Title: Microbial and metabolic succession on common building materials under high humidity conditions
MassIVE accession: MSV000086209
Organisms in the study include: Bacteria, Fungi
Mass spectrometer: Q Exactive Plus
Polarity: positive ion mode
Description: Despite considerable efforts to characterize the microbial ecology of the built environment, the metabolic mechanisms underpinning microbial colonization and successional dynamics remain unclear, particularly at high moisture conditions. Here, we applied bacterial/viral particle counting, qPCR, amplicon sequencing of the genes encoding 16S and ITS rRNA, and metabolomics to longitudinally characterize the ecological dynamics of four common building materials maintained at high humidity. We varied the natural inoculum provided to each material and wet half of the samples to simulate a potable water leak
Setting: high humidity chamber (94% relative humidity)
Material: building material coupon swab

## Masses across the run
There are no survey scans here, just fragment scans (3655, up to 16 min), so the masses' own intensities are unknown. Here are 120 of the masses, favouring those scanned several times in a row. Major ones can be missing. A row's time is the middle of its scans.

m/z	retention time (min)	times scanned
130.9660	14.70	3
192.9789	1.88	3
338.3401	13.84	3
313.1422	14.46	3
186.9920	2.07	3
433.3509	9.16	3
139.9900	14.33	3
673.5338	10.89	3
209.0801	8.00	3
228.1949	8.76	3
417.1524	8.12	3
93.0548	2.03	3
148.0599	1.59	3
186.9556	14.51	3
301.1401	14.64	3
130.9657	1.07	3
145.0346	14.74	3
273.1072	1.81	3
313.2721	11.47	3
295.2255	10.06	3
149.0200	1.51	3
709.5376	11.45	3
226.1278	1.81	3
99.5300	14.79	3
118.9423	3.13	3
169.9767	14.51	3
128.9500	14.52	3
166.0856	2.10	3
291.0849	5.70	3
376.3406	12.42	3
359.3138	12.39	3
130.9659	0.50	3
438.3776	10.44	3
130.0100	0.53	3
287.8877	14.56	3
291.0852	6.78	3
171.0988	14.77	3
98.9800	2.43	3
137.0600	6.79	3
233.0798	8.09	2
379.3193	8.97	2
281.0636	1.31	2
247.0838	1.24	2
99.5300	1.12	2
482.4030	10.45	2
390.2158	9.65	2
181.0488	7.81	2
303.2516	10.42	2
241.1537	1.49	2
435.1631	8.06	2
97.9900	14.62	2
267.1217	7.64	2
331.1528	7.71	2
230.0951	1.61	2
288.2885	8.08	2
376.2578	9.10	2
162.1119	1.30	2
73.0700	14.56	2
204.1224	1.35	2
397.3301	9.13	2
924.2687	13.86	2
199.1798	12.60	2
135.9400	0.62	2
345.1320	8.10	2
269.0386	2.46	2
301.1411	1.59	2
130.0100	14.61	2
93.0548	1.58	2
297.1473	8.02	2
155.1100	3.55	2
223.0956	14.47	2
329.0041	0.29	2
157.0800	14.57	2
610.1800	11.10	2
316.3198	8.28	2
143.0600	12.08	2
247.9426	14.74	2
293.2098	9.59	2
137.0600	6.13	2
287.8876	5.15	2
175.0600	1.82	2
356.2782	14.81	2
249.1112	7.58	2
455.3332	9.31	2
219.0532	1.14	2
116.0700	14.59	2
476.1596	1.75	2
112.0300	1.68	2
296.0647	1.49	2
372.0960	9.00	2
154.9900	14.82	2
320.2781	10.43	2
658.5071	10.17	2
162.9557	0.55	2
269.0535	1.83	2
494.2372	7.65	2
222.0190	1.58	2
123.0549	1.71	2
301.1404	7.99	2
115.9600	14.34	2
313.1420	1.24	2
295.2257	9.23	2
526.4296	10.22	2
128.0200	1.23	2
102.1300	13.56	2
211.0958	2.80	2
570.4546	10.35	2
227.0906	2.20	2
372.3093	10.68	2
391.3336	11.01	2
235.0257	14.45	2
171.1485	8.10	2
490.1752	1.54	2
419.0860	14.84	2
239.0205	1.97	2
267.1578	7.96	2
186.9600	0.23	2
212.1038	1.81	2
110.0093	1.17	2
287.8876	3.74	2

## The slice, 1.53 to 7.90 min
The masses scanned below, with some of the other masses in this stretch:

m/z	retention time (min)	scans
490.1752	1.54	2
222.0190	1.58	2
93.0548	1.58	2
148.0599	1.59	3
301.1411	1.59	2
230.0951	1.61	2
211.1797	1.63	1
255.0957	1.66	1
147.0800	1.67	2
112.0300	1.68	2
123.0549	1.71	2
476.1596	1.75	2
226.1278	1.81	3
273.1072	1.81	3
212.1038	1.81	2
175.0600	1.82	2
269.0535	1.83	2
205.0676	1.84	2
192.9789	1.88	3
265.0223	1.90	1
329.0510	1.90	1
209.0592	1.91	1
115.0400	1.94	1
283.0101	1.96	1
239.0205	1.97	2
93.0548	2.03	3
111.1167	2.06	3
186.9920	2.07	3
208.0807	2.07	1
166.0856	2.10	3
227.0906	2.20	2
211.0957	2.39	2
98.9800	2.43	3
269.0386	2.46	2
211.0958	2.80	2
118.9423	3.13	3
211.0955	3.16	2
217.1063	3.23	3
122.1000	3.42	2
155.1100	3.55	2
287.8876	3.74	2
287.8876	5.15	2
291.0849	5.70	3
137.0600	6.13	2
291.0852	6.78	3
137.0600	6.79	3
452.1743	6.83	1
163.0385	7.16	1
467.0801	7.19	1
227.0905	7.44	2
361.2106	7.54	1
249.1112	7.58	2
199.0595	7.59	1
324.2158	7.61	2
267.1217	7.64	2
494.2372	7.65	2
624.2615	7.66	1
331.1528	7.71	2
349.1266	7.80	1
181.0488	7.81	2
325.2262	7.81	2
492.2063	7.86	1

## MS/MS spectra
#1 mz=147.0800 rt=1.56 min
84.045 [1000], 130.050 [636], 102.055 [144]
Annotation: No formula scored well. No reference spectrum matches.

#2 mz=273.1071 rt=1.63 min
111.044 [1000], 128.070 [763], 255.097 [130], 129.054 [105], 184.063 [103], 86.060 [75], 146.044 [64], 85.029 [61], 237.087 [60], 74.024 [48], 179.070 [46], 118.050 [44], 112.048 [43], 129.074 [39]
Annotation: Ion C11H17N2O6+, likely [M+H]+ of C11H16N2O6; structure open. Estimated probability 0.75.
Annotated peaks: m/z 255.097 C11H15N2O5+ (H2O lost); m/z 237.087 C11H13N2O4+ (2 H2O lost); m/z 184.063 C11H8N2O+•; m/z 179.070 C10H11O3+ (CH6N2O3 lost); m/z 146.044 C5H8NO4+; m/z 129.054 C6H9O3+; m/z 128.070 C6H10NO2+; m/z 118.050 C4H8NO3+; m/z 111.044 C6H7O2+; m/z 86.060 C4H8NO+; m/z 85.029 C4H5O2+; m/z 74.024 C2H4NO2+

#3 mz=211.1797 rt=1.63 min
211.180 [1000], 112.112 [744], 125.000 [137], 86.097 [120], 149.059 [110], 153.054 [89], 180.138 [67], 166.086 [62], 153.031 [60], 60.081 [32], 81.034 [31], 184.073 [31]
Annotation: Ion formula C12H23N2O+; adduct and structure open. Estimated probability 0.93.
Annotated peaks: m/z 211.180 C12H23N2O+ (precursor); m/z 180.138 C11H18NO+ (CH5N lost); m/z 112.112 C7H14N+ (C5H9NO lost); m/z 86.097 C5H12N+; m/z 81.034 C5H5O+; m/z 60.081 C3H10N+

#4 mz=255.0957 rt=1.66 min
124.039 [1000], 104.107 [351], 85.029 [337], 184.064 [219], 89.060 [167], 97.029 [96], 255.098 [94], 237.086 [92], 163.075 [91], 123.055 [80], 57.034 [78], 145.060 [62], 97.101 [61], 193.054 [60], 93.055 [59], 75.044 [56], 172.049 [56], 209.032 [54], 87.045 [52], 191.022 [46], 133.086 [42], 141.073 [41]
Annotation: Ion formula probably C11H15N2O5+. Estimated probability 0.51.
Annotated peaks: m/z 255.098 C11H15N2O5+ (precursor); m/z 237.086 C11H13N2O4+ (H2O lost); m/z 184.064 C11H8N2O+•; m/z 163.075 C10H11O2+ (CH4N2O3 lost); m/z 145.060 C5H9N2O3+; m/z 124.039 C6H6NO2+; m/z 123.055 C6H7N2O+; m/z 97.101 C7H13+; m/z 97.029 C5H5O2+; m/z 93.055 C3H9O3+; m/z 89.060 C4H9O2+; m/z 87.045 C4H7O2+; m/z 85.029 C4H5O2+; m/z 75.044 C3H7O2+; m/z 57.034 C3H5O+

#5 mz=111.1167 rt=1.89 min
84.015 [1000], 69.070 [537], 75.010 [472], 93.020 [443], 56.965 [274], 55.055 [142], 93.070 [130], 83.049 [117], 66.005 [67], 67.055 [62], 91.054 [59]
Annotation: Ion formula probably C8H15+. This scan alone may not settle the call. Some main peaks are unassigned, so the spectrum may be mixed.

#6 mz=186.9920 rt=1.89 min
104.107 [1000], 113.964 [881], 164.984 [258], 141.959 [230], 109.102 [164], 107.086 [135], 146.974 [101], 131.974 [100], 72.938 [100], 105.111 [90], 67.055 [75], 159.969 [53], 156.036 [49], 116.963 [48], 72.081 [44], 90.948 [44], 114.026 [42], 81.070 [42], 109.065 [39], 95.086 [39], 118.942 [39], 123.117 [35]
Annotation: Likely iron adduct ion: FeC5H9NO3+. Estimated probability 0.86.

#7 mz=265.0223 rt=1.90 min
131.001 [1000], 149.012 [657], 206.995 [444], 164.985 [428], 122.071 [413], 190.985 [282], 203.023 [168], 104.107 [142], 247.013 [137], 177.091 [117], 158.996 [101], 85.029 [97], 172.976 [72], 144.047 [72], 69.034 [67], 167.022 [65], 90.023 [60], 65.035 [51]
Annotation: Reads as metal adduct ion. Estimated probability 0.57.

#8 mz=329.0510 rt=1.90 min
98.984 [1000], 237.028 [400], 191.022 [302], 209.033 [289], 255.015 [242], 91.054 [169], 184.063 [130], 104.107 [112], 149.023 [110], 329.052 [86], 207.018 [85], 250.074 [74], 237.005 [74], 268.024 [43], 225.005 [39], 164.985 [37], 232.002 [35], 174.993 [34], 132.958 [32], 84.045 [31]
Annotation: Low-mass fragments fit 104.107 C5H14NO+, 91.054 C7H7+. Possible markers: 91.054 (benzyl or tropylium). No formula scored well. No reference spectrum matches.

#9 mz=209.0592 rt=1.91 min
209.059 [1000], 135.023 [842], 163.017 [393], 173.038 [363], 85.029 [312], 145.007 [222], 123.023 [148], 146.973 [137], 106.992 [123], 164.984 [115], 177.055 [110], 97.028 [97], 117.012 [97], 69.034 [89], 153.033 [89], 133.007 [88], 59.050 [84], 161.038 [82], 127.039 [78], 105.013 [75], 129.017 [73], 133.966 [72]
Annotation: Losses from the precursor: 2 H2O to 173.038, C2H6O to 163.017. Low-mass fragments fit 85.029 C4H5O2+, 69.034 C4H5O+, 59.050 C3H7O+. Candidate ion formulas, none certain: C14H9O2+ 0.84; C6H13N2O4S+ 0.16. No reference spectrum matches.

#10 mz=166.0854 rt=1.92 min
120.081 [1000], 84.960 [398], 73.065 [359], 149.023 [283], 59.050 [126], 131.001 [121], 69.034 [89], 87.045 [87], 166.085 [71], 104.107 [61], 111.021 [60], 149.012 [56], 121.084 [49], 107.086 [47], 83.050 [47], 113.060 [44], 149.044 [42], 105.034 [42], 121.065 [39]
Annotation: Likely Phenylalanine, NC(Cc1ccccc1)C(=O)O (C9H11NO2, [M+H]+). Estimated probability 0.84.
Chance of each structure for C9H11NO2 [M+H]+: Phenylalanine, NC(Cc1ccccc1)C(=O)O 84%; not listed 16%
Annotated peaks: m/z 166.085 C9H12NO2+ (precursor); m/z 120.081 C8H10N+ phenylalanine immonium; m/z 113.060 C6H9O2+ (C3H3N lost); m/z 107.086 C8H11+ (CHNO2 lost); m/z 105.034 C7H5O+ (C2H7NO lost); m/z 87.045 C4H7O2+ (C5H5N lost); m/z 83.050 C5H7O+ (C4H5NO lost); m/z 73.065 C4H9O+ (C5H3NO lost); m/z 69.034 C4H5O+ (C5H7NO lost); m/z 59.050 C3H7O+

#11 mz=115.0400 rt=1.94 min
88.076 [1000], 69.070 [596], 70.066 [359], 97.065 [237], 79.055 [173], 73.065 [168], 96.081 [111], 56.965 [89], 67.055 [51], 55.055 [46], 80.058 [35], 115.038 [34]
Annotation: Low-mass fragments fit 67.055 C5H7+. No formula scored well. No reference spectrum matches.

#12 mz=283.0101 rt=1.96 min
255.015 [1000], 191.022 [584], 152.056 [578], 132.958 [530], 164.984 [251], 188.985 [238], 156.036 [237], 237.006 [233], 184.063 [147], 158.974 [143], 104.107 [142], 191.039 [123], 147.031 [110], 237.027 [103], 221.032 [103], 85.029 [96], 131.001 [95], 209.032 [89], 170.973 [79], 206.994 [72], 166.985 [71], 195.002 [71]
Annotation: Reads as inorganic or metal-containing ion. This scan alone may not settle the call. Estimated probability 0.78.

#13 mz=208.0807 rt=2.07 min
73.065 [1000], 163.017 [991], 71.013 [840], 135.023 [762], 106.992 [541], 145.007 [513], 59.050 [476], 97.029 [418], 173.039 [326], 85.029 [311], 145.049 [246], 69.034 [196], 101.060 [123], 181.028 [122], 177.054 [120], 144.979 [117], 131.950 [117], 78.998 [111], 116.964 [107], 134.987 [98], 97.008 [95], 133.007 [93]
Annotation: Ion formula probably C7H14NO6+. Some main peaks are unassigned, so the spectrum may be mixed.

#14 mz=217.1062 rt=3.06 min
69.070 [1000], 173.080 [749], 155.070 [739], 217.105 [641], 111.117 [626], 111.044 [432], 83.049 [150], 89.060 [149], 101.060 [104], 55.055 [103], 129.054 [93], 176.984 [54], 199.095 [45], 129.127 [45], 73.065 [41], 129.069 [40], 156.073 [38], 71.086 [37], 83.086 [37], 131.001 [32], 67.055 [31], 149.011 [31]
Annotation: Formula C9H14N4O ([M+Na]+), rings plus double bonds: 5. No structure assigned.
Annotated peaks: m/z 217.105 C9H14N4NaO+ (precursor); m/z 199.095 C9H12N4Na+ (H2O lost); m/z 173.080 C7H10N4Na+ (C2H4O lost); m/z 83.049 C5H7O+; m/z 73.065 C4H9O+; m/z 69.070 C5H9+; m/z 55.055 C4H7+

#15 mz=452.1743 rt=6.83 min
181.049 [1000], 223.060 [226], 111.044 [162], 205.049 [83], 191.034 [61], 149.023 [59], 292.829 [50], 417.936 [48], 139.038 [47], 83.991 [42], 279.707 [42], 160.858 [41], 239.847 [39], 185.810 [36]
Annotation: Ion C18H30NO12+, likely [M+NH4]+ of C18H26O12; structure open. Estimated probability 0.97. Likely class: Prenol lipids.
Chance of each structure for C18H26O12 [M+NH4]+: COC(=O)CC1C(C(=O)OC)=COC(OC2OC(CO)C(O)C(O)C2O)C1=CCO 35%; not listed 65%
Annotated peaks: m/z 223.060 C11H11O5+; m/z 205.049 C11H9O4+; m/z 191.034 C10H7O4+; m/z 181.049 C9H9O4+; m/z 149.023 C8H5O3+; m/z 139.038 C7H7O3+; m/z 111.044 C6H7O2+

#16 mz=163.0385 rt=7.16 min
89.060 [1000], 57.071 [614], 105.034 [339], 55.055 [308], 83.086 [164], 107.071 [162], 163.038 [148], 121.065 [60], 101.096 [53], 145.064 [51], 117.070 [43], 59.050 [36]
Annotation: Ion formula probably C9H7O3+. Another ion of the same compound would help confirm this. Some main peaks are unassigned, so the spectrum may be mixed.

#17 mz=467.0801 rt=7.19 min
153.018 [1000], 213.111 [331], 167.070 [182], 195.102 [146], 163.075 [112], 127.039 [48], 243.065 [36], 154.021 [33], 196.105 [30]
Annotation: Ion formula C20H19O13+; adduct and structure open. Estimated probability 0.92.
Annotated peaks: m/z 167.070 C9H11O3+; m/z 163.075 C10H11O2+; m/z 153.018 C7H5O4+; m/z 127.039 C6H7O3+

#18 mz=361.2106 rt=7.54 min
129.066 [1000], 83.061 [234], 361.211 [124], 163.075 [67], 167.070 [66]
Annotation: Ion formula C20H29N2O4+; adduct and structure open. Estimated probability 0.96.
Annotated peaks: m/z 361.211 C20H29N2O4+ (precursor); m/z 167.070 C9H11O3+; m/z 163.075 C10H11O2+; m/z 129.066 C5H9N2O2+; m/z 83.061 C4H7N2+

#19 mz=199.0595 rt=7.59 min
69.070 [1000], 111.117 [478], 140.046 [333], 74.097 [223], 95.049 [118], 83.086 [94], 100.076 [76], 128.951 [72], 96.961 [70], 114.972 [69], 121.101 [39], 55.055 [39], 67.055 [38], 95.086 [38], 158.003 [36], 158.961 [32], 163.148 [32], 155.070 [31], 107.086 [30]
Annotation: Ion C9H11O5+, likely [M+H]+ of C9H10O5; structure open. Estimated probability 0.99.
Chance of each structure for C9H10O5 [M+H]+: Syringic acid, COc1cc(C(=O)O)cc(OC)c1O 13%; 3-Hydroxy-4,5-dimethoxybenzoic acid, COc1cc(C(=O)O)cc(O)c1OC 7%; not listed 80%
Annotated peaks: m/z 140.046 C7H8O3+•; m/z 95.049 C6H7O+; m/z 83.086 C6H11+; m/z 69.070 C5H9+

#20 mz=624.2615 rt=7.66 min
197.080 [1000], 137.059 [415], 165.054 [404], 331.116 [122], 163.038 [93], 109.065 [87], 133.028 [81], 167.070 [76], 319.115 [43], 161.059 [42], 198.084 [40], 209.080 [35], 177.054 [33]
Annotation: Ion C30H42NO13+, likely [M+NH4]+ of C30H38O13; structure open. Estimated probability 0.99.
Annotated peaks: m/z 331.116 C18H19O6+; m/z 197.080 C10H13O4+; m/z 167.070 C9H11O3+; m/z 165.054 C9H9O3+; m/z 163.038 C9H7O3+; m/z 161.059 C10H9O2+; m/z 137.059 C8H9O2+; m/z 133.028 C8H5O2+; m/z 109.065 C7H9O+

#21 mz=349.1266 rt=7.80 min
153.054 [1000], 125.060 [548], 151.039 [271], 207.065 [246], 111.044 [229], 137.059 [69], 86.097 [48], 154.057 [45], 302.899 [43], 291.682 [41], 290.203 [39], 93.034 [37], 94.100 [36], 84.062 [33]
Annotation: Ion C18H21O7+, likely [M+H]+ of C18H20O7; structure open. Estimated probability 0.83.
Chance of each structure for C18H20O7 [M+H]+: COc1cc(C(O)C(CO)Oc2ccc(C=O)cc2OC)ccc1O 16%; COc1cc(C2Oc3cc(CO)cc(OC)c3OC2CO)ccc1O 5%; not listed 79%
Annotated peaks: m/z 207.065 C11H11O4+; m/z 153.054 C8H9O3+; m/z 151.039 C8H7O3+; m/z 137.059 C8H9O2+; m/z 125.060 C7H9O2+; m/z 111.044 C6H7O2+

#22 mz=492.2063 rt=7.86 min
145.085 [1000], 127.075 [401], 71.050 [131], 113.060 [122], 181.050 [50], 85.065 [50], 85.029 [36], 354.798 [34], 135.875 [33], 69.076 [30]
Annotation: Ion C21H34NO12+, likely [M+NH4]+ of C21H30O12; structure open. Estimated probability 0.96.
Annotated peaks: m/z 181.050 C9H9O4+; m/z 145.085 C7H13O3+; m/z 127.075 C7H11O2+; m/z 113.060 C6H9O2+; m/z 85.065 C5H9O+; m/z 71.050 C4H7O+

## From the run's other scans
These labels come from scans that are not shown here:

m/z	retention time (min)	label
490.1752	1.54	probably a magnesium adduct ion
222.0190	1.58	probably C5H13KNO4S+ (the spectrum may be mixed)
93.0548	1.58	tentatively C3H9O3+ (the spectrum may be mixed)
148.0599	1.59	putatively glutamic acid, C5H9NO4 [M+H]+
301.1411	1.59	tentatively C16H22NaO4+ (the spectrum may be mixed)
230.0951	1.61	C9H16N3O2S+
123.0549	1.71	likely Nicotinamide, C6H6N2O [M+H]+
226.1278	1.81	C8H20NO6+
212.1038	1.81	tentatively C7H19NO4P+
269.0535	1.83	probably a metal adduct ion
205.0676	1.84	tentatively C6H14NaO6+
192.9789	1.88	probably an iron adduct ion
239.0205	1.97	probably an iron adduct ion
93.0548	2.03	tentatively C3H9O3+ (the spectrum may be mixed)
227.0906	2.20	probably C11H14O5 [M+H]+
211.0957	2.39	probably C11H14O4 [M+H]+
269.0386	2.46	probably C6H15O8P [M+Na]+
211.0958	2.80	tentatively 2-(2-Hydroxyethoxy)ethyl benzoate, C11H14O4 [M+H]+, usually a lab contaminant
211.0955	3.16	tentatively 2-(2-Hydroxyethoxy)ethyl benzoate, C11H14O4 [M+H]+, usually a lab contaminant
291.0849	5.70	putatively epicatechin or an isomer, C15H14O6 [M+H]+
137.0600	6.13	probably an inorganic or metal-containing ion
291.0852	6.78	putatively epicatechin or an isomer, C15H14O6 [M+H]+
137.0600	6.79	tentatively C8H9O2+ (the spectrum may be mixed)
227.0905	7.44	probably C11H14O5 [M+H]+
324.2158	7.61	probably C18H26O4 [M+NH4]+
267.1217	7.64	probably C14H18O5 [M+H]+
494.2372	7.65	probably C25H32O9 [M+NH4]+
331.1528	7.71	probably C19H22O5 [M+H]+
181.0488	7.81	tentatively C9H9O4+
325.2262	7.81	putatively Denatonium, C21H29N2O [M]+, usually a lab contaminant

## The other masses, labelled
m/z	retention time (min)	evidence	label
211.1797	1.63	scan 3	C12H23N2O+
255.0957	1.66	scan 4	tentatively C11H15N2O5+
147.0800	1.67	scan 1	unassigned
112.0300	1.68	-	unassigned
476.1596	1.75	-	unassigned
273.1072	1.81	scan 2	probably C11H16N2O6 [M+H]+
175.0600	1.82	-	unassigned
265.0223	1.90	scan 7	probably a metal adduct ion
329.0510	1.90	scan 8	unassigned
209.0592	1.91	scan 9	unassigned
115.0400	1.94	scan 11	unassigned
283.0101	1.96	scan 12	probably an inorganic or metal-containing ion
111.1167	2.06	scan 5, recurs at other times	tentatively C8H15+ (the spectrum may be mixed) (perhaps background, or a peak's tail)
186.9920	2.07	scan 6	probably an iron adduct ion
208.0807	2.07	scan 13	tentatively C7H14NO6+ (the spectrum may be mixed)
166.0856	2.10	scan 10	likely Phenylalanine, C9H11NO2 [M+H]+
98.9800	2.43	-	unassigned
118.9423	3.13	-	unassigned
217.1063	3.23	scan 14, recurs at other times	probably C9H14N4O [M+Na]+ (perhaps background, or a peak's tail)
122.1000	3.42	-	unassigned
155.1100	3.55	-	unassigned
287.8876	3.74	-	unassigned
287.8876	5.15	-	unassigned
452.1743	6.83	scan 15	probably C18H26O12 [M+NH4]+
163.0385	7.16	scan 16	tentatively C9H7O3+ (the spectrum may be mixed)
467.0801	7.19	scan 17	C20H19O13+
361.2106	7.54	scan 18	C20H29N2O4+
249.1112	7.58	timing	probably [M+H-H2O]+ of the molecule that gives 267.1217 (C14H18O5)
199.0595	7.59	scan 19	probably C9H10O5 [M+H]+
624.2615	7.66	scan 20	probably C30H38O13 [M+NH4]+
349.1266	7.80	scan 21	probably C18H20O7 [M+H]+
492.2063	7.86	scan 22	probably C21H30O12 [M+NH4]+

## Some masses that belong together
- At 7.64 min, 2 masses probably come from one molecule, C14H18O5: 267.1217 [M+H]+ and 249.1112 [M+H-H2O]+.